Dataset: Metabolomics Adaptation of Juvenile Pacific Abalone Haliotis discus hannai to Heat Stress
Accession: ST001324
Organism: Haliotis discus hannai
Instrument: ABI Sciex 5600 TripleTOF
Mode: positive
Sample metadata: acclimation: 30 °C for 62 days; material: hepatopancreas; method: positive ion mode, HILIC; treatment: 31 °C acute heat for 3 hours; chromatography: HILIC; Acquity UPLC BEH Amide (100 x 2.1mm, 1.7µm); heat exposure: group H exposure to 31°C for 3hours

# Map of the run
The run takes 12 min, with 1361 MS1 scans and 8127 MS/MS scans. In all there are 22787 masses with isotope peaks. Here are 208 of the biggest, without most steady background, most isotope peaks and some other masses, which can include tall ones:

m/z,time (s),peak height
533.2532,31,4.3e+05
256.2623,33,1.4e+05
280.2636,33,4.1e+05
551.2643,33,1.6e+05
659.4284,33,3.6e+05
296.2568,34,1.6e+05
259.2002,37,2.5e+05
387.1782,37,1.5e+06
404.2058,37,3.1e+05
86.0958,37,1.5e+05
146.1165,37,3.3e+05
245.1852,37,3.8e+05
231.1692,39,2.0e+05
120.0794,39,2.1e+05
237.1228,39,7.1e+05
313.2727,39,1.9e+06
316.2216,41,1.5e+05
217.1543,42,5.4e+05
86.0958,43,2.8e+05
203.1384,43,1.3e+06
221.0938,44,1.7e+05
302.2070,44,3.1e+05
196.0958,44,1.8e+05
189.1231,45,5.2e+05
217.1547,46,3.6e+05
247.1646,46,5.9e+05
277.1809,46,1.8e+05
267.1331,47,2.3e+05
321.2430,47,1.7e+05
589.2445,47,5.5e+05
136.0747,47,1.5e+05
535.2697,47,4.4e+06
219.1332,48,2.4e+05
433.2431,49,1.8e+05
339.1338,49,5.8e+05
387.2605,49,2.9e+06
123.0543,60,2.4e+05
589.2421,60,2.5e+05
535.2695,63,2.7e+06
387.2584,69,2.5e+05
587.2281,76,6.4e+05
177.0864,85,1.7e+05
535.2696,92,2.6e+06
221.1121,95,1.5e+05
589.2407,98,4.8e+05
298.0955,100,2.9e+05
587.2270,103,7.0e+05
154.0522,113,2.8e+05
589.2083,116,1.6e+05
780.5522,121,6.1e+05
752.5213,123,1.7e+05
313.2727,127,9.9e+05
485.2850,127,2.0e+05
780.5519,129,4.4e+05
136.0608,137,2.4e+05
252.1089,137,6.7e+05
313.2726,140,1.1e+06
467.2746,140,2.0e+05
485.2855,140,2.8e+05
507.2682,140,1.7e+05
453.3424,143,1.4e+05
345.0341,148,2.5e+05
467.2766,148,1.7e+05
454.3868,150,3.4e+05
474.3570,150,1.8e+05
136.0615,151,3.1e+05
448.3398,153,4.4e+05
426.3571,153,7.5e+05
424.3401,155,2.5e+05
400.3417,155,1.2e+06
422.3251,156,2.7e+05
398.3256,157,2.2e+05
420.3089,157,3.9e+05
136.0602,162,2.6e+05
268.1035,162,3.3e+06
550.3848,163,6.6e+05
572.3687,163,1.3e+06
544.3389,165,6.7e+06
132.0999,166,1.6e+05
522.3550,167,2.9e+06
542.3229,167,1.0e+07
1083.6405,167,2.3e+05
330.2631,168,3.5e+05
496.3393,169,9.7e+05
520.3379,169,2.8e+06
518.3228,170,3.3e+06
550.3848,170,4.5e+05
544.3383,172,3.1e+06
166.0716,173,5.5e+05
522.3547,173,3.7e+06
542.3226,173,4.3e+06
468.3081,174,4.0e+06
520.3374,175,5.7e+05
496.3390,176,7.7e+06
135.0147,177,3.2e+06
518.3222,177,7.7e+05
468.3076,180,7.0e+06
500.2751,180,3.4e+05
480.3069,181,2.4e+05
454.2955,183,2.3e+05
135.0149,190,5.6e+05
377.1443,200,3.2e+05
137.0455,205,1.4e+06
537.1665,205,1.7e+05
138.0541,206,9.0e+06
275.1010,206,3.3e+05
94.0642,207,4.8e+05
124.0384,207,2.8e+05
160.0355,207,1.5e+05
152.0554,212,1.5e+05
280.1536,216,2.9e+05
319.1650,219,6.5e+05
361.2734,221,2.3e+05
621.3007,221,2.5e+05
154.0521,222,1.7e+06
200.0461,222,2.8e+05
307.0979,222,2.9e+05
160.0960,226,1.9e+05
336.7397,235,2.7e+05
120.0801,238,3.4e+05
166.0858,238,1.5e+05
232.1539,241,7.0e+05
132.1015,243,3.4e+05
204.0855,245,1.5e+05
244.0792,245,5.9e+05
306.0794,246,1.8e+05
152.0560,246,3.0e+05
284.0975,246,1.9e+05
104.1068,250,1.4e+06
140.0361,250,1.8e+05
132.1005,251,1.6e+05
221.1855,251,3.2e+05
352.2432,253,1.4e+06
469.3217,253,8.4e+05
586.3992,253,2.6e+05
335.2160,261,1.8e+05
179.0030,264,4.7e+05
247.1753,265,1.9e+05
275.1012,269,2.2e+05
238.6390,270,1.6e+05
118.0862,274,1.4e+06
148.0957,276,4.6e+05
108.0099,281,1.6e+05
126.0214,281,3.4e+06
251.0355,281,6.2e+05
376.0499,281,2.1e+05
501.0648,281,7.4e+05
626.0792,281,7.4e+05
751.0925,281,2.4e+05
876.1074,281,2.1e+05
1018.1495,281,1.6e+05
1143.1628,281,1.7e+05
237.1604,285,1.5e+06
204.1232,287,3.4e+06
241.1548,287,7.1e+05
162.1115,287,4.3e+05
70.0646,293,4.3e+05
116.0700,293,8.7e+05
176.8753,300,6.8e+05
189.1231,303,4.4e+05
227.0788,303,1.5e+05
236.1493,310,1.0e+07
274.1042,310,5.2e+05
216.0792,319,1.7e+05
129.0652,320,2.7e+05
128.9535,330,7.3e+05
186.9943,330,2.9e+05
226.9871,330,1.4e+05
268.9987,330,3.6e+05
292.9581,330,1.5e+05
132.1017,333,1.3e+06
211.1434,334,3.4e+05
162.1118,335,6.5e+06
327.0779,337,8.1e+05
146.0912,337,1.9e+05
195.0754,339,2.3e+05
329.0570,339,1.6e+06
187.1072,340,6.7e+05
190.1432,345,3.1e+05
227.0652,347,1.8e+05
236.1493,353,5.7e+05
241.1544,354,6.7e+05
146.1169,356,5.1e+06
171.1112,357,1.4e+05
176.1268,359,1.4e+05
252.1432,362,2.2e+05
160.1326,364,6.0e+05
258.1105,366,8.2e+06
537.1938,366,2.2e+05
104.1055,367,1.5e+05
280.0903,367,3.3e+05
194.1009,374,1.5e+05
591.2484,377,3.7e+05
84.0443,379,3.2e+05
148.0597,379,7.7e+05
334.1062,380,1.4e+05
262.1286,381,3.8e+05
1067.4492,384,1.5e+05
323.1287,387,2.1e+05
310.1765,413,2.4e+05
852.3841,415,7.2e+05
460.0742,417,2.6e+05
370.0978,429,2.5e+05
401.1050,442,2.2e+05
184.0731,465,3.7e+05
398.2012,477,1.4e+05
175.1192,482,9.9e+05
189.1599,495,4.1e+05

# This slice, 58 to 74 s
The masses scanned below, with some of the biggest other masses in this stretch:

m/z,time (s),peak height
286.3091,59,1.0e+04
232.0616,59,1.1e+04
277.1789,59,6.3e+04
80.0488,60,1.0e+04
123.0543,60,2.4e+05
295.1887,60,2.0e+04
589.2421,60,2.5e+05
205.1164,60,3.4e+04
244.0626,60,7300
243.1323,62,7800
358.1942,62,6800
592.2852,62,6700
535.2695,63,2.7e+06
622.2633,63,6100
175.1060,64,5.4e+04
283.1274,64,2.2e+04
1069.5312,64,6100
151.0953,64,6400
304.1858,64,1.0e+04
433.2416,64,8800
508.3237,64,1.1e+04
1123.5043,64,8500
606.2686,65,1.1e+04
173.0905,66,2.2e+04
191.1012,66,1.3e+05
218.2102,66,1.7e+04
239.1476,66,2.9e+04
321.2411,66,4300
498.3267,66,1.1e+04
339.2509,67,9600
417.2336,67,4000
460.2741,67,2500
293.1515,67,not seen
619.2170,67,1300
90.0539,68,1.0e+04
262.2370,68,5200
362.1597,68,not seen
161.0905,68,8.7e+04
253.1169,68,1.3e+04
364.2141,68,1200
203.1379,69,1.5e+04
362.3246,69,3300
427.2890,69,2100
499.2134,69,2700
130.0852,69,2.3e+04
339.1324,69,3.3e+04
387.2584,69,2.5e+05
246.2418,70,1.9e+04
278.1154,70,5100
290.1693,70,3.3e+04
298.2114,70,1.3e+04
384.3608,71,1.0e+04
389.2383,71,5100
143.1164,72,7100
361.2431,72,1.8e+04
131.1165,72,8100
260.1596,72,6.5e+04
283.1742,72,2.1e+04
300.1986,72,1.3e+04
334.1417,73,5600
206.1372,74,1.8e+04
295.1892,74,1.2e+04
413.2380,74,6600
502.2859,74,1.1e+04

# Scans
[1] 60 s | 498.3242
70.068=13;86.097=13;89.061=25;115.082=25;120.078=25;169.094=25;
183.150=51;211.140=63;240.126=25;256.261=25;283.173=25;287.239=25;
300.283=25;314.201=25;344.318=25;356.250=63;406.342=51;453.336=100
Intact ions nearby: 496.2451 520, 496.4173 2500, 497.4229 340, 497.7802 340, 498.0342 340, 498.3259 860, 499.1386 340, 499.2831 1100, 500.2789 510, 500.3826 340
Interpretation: Fragments with one fitting formula: 89.061 C4H9O2+, 86.097 C5H12N+. Possible markers: 89.061 (polyethylene glycol unit). No confident formula. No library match.

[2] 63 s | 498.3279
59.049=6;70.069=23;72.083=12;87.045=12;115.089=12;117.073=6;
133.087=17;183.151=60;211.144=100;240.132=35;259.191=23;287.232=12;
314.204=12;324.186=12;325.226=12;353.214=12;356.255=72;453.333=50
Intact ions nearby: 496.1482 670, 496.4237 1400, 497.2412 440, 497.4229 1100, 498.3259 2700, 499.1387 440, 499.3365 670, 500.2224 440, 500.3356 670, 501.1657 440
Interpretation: Fragments with one fitting formula: 87.045 C4H7O2+, 72.083 C4H10N+, 59.049 C3H7O+. No confident formula. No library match.

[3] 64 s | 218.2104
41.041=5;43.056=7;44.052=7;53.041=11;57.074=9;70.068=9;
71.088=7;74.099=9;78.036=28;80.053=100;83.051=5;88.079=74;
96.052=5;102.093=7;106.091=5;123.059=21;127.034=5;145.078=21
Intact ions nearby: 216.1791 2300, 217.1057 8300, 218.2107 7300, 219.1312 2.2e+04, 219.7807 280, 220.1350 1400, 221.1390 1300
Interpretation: Ion formula probably C12H28NO2+. This scan alone may not settle the call. Some main peaks are unassigned, so the spectrum may be mixed.

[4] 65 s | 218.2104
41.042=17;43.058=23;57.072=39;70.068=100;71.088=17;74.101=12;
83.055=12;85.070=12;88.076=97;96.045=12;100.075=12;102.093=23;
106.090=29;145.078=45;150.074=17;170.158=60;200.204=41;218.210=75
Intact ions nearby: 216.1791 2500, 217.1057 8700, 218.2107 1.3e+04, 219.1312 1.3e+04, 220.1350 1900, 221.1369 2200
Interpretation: Losses from the precursor: H2O to 200.204. Fragments with one fitting formula: 88.076 C4H10NO+. No confident formula. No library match.

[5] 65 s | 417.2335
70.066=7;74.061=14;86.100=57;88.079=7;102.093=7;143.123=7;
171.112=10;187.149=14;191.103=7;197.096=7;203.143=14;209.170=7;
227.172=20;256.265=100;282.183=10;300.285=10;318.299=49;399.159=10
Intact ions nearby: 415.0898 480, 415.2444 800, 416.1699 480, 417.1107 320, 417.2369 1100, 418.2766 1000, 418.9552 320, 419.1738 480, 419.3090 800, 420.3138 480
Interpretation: Fragments with one fitting formula: 74.061 C3H8NO+, 70.066 C4H8N+. No confident formula. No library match.

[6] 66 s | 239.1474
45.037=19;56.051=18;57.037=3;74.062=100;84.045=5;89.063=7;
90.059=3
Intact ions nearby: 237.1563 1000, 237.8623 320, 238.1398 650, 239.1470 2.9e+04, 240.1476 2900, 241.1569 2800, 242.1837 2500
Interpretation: Ion formula probably C10H23O6+. The call may need more than this one scan. Some main peaks are unassigned, so the spectrum may be mixed.

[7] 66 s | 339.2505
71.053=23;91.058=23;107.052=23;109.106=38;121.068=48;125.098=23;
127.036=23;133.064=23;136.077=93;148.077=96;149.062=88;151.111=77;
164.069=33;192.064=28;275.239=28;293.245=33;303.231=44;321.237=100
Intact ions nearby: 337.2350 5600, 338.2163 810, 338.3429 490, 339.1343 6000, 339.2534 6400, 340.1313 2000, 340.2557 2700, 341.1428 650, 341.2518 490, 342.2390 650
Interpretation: Losses from the precursor: 2 H2O to 303.231, CH2O2 + H2O to 275.239. Fragments with one fitting formula: 125.098 C8H13O+. No confident formula. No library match.

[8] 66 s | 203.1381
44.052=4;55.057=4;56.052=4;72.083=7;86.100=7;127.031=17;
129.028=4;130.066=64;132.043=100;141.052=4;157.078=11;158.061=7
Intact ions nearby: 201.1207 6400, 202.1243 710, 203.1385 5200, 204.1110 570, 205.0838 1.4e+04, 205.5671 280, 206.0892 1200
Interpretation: Ion formula probably C9H19N2O3+. The call may need more than this one scan. Some main peaks are unassigned, so the spectrum may be mixed.

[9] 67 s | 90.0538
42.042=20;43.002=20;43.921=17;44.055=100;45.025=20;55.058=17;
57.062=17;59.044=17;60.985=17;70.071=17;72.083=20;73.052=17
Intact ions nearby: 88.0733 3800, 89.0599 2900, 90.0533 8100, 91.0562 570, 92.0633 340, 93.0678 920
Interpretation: Ion formula probably C3H8NO2+. This scan alone may not settle the call. Some main peaks are unassigned, so the spectrum may be mixed.

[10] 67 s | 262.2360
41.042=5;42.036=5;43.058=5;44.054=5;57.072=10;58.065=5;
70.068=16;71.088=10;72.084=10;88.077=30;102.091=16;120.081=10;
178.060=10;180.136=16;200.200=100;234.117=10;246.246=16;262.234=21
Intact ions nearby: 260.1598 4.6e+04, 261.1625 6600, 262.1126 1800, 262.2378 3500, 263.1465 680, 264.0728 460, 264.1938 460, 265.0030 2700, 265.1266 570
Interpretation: Ion formula probably C14H32NO3+.

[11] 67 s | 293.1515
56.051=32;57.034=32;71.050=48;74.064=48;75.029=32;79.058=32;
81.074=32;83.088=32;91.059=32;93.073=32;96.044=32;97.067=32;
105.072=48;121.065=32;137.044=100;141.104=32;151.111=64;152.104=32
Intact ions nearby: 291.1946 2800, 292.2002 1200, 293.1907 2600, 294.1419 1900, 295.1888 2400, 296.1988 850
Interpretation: Fragments with one fitting formula: 57.034 C3H5O+, 56.051 C3H6N+. No confident formula. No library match.

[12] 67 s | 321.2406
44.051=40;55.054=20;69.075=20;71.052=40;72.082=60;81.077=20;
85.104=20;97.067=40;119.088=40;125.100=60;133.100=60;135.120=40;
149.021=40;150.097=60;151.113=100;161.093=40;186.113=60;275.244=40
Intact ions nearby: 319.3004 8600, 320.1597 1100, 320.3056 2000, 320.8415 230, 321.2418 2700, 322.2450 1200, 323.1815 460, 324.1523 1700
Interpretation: Fragments with one fitting formula: 72.082 C4H10N+, 55.054 C4H7+, 44.051 C2H6N+. No confident formula. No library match.

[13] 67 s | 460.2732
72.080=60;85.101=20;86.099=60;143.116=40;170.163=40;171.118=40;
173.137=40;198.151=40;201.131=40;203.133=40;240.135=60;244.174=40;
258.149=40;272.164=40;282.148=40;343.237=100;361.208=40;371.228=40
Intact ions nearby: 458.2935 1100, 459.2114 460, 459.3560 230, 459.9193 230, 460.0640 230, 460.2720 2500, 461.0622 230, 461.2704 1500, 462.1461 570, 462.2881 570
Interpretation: Fragments with one fitting formula: 86.099 C5H12N+, 85.101 C6H13+, 72.080 C4H10N+. Possible markers: 86.099 (leucine or isoleucine immonium). No confident formula. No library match.

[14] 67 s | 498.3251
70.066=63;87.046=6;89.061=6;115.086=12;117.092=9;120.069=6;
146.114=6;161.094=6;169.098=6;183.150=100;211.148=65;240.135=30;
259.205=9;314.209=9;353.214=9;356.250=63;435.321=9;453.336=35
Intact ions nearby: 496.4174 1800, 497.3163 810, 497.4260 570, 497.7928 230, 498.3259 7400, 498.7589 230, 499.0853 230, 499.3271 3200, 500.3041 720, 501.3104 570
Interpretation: Ion formula probably C23H48NO10+. The call may need more than this one scan.

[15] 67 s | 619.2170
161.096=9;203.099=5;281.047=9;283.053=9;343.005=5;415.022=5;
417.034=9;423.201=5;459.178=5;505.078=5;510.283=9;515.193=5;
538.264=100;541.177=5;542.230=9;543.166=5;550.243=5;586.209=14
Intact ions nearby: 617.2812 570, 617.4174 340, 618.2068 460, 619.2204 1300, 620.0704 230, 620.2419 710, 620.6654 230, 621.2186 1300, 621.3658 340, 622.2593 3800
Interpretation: Formula candidates: C30H34F3N4O5S+ 0.16. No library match.

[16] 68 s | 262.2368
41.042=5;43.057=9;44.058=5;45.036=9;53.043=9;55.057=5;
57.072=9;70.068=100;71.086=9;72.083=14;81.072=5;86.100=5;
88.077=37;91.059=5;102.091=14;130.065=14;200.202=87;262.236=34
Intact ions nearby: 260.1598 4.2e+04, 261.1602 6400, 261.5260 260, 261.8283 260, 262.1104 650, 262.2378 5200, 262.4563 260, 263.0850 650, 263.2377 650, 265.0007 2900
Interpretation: Ion formula probably C14H32NO3+. Confidence 0.57.
Structure candidates for C14H31NO3 [M+H]+, most likely first:
  2-[2-(2-hydroxyethoxy)ethyl-octylamino]ethanol, CCCCCCCCN(CCO)CCOCCO: 0.31
  other: 0.69
Fragment ions:
  71.086: C5H11+
  72.083: C4H10N+
  81.072: C6H9+
  88.077: C4H10NO+
  102.091: C5H12NO+
  200.202: C12H26NO+

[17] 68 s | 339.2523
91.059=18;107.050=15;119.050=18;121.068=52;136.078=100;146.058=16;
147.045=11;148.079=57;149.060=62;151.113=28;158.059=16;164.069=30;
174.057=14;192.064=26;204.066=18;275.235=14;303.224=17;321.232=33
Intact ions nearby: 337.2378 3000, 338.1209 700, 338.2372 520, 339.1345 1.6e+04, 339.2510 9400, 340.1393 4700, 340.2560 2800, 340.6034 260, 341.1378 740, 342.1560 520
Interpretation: Ion formula probably C20H35O4+. This ion alone may not settle the call. Some main peaks are unassigned, so the spectrum may be mixed. The spectrum may be mixed.

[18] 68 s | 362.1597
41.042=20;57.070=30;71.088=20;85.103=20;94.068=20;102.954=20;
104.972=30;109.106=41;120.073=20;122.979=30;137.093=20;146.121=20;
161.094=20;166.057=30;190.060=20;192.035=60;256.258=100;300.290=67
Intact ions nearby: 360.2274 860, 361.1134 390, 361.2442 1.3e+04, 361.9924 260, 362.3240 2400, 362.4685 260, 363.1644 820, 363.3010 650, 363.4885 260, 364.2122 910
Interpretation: Fragments with one fitting formula: 85.103 C6H13+, 71.088 C5H11+, 57.070 C4H9+. No confident formula. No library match.

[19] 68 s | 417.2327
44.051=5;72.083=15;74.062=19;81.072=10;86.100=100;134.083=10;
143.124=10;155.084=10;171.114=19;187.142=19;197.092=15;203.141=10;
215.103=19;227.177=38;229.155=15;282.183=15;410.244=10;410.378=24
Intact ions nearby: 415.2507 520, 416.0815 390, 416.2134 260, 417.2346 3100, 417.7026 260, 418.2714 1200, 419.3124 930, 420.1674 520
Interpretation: Ion formula probably C18H33N4O7+. The call may need more than this one scan. Some main peaks are unassigned, so the spectrum may be mixed.

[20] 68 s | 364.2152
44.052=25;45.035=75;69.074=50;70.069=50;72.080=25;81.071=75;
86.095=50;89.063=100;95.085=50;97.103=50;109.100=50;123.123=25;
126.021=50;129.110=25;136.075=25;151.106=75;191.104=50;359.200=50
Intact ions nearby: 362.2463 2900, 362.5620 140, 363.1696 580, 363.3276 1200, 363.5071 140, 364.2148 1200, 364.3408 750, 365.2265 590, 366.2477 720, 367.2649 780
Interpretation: Fragments with one fitting formula: 97.103 C7H13+, 81.071 C6H9+, 72.080 C4H10N+, 45.035 C2H5O+. No confident formula. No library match.

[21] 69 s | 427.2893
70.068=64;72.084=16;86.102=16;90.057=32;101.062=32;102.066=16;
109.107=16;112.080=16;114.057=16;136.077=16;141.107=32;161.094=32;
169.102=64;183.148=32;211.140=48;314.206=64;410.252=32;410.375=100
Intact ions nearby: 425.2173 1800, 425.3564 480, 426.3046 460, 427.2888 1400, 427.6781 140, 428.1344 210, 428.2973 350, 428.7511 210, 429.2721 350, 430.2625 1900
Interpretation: Fragments with one fitting formula: 114.057 C5H8NO2+, 102.066 C3H8N3O+, 101.062 C5H9O2+. No confident formula. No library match.

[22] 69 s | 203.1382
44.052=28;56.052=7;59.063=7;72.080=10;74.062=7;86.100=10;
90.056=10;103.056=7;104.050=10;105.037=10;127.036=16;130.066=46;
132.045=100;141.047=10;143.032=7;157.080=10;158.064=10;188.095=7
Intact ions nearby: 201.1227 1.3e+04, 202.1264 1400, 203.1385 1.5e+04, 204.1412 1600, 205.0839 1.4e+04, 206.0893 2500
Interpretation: Ion formula probably C9H19N2O3+. The call may need more than this one scan. Some main peaks are unassigned, so the spectrum may be mixed.

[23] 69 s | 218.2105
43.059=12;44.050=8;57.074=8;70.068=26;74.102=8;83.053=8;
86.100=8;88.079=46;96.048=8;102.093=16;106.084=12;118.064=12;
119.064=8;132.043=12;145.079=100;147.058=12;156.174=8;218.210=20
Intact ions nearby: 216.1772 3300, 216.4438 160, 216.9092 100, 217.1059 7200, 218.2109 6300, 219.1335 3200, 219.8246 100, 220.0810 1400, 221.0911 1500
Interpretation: Ion formula probably C12H28NO2+. This scan alone may not settle the call. Some main peaks are unassigned, so the spectrum may be mixed.

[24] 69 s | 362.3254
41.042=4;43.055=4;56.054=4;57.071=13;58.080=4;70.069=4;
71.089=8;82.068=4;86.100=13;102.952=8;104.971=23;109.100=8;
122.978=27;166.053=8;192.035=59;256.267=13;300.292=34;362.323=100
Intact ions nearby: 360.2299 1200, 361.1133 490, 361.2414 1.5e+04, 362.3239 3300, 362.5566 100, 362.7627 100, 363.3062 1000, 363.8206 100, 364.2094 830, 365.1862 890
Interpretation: Fragments with one fitting formula: 57.071 C4H9+, 43.055 C3H7+. No confident formula. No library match.

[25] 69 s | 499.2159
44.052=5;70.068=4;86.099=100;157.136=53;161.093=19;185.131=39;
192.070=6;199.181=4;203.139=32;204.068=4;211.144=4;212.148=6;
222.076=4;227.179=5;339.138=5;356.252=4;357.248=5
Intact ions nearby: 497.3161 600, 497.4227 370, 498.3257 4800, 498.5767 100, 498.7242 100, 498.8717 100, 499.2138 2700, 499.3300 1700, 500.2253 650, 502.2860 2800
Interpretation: Fragments with one fitting formula: 157.136 C8H17N2O+, 86.099 C5H12N+. Possible markers: 86.099 (leucine or isoleucine immonium). No confident formula. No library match.

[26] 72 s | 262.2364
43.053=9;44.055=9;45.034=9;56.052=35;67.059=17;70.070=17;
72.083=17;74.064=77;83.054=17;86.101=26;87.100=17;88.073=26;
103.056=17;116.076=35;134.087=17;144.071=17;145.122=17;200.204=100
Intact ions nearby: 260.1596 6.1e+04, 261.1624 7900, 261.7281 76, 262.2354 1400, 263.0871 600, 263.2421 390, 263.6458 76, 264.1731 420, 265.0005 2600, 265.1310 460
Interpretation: Fragments with one fitting formula: 45.034 C2H5O+. No confident formula. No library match.

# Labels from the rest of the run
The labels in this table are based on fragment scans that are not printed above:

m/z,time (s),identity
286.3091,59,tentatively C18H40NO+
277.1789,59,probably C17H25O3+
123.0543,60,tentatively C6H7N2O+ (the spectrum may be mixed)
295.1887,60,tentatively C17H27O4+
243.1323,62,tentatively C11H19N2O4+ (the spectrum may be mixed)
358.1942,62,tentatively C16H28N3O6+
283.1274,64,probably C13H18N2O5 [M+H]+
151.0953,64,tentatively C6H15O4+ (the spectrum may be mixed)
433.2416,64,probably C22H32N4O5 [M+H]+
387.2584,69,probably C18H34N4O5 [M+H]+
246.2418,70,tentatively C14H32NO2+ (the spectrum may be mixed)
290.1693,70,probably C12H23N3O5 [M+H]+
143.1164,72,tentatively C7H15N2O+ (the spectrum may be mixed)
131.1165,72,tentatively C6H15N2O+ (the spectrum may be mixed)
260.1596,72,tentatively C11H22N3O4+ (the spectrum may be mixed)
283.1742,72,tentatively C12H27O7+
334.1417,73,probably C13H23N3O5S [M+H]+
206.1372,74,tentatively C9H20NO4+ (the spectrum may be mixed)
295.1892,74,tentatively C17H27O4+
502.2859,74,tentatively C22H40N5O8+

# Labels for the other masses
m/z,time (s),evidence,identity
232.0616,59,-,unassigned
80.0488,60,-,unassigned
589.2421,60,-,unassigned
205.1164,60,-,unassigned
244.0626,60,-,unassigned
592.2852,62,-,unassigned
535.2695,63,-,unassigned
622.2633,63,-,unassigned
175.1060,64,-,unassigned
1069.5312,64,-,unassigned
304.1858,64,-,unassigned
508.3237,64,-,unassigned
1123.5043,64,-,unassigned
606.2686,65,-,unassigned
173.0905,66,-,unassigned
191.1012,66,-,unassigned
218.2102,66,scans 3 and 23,tentatively C12H28NO2+ (the spectrum may be mixed)
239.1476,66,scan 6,tentatively C10H23O6+ (the spectrum may be mixed)
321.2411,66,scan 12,unassigned
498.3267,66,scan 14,tentatively C23H48NO10+
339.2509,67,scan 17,tentatively C20H35O4+ (the spectrum may be mixed)
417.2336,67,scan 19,tentatively C18H33N4O7+ (the spectrum may be mixed)
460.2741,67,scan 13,unassigned
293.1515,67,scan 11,unassigned
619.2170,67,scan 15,unassigned
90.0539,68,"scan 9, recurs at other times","tentatively C3H8NO2+ (the spectrum may be mixed) (perhaps background, or a peak's tail)"
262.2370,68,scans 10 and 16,tentatively C14H32NO3+
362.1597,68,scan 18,unassigned
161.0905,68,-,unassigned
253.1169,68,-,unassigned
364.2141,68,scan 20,unassigned
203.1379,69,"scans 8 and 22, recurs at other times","tentatively C9H19N2O3+ (the spectrum may be mixed) (perhaps background, or a peak's tail)"
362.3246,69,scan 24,unassigned
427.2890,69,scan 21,unassigned
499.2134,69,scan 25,unassigned
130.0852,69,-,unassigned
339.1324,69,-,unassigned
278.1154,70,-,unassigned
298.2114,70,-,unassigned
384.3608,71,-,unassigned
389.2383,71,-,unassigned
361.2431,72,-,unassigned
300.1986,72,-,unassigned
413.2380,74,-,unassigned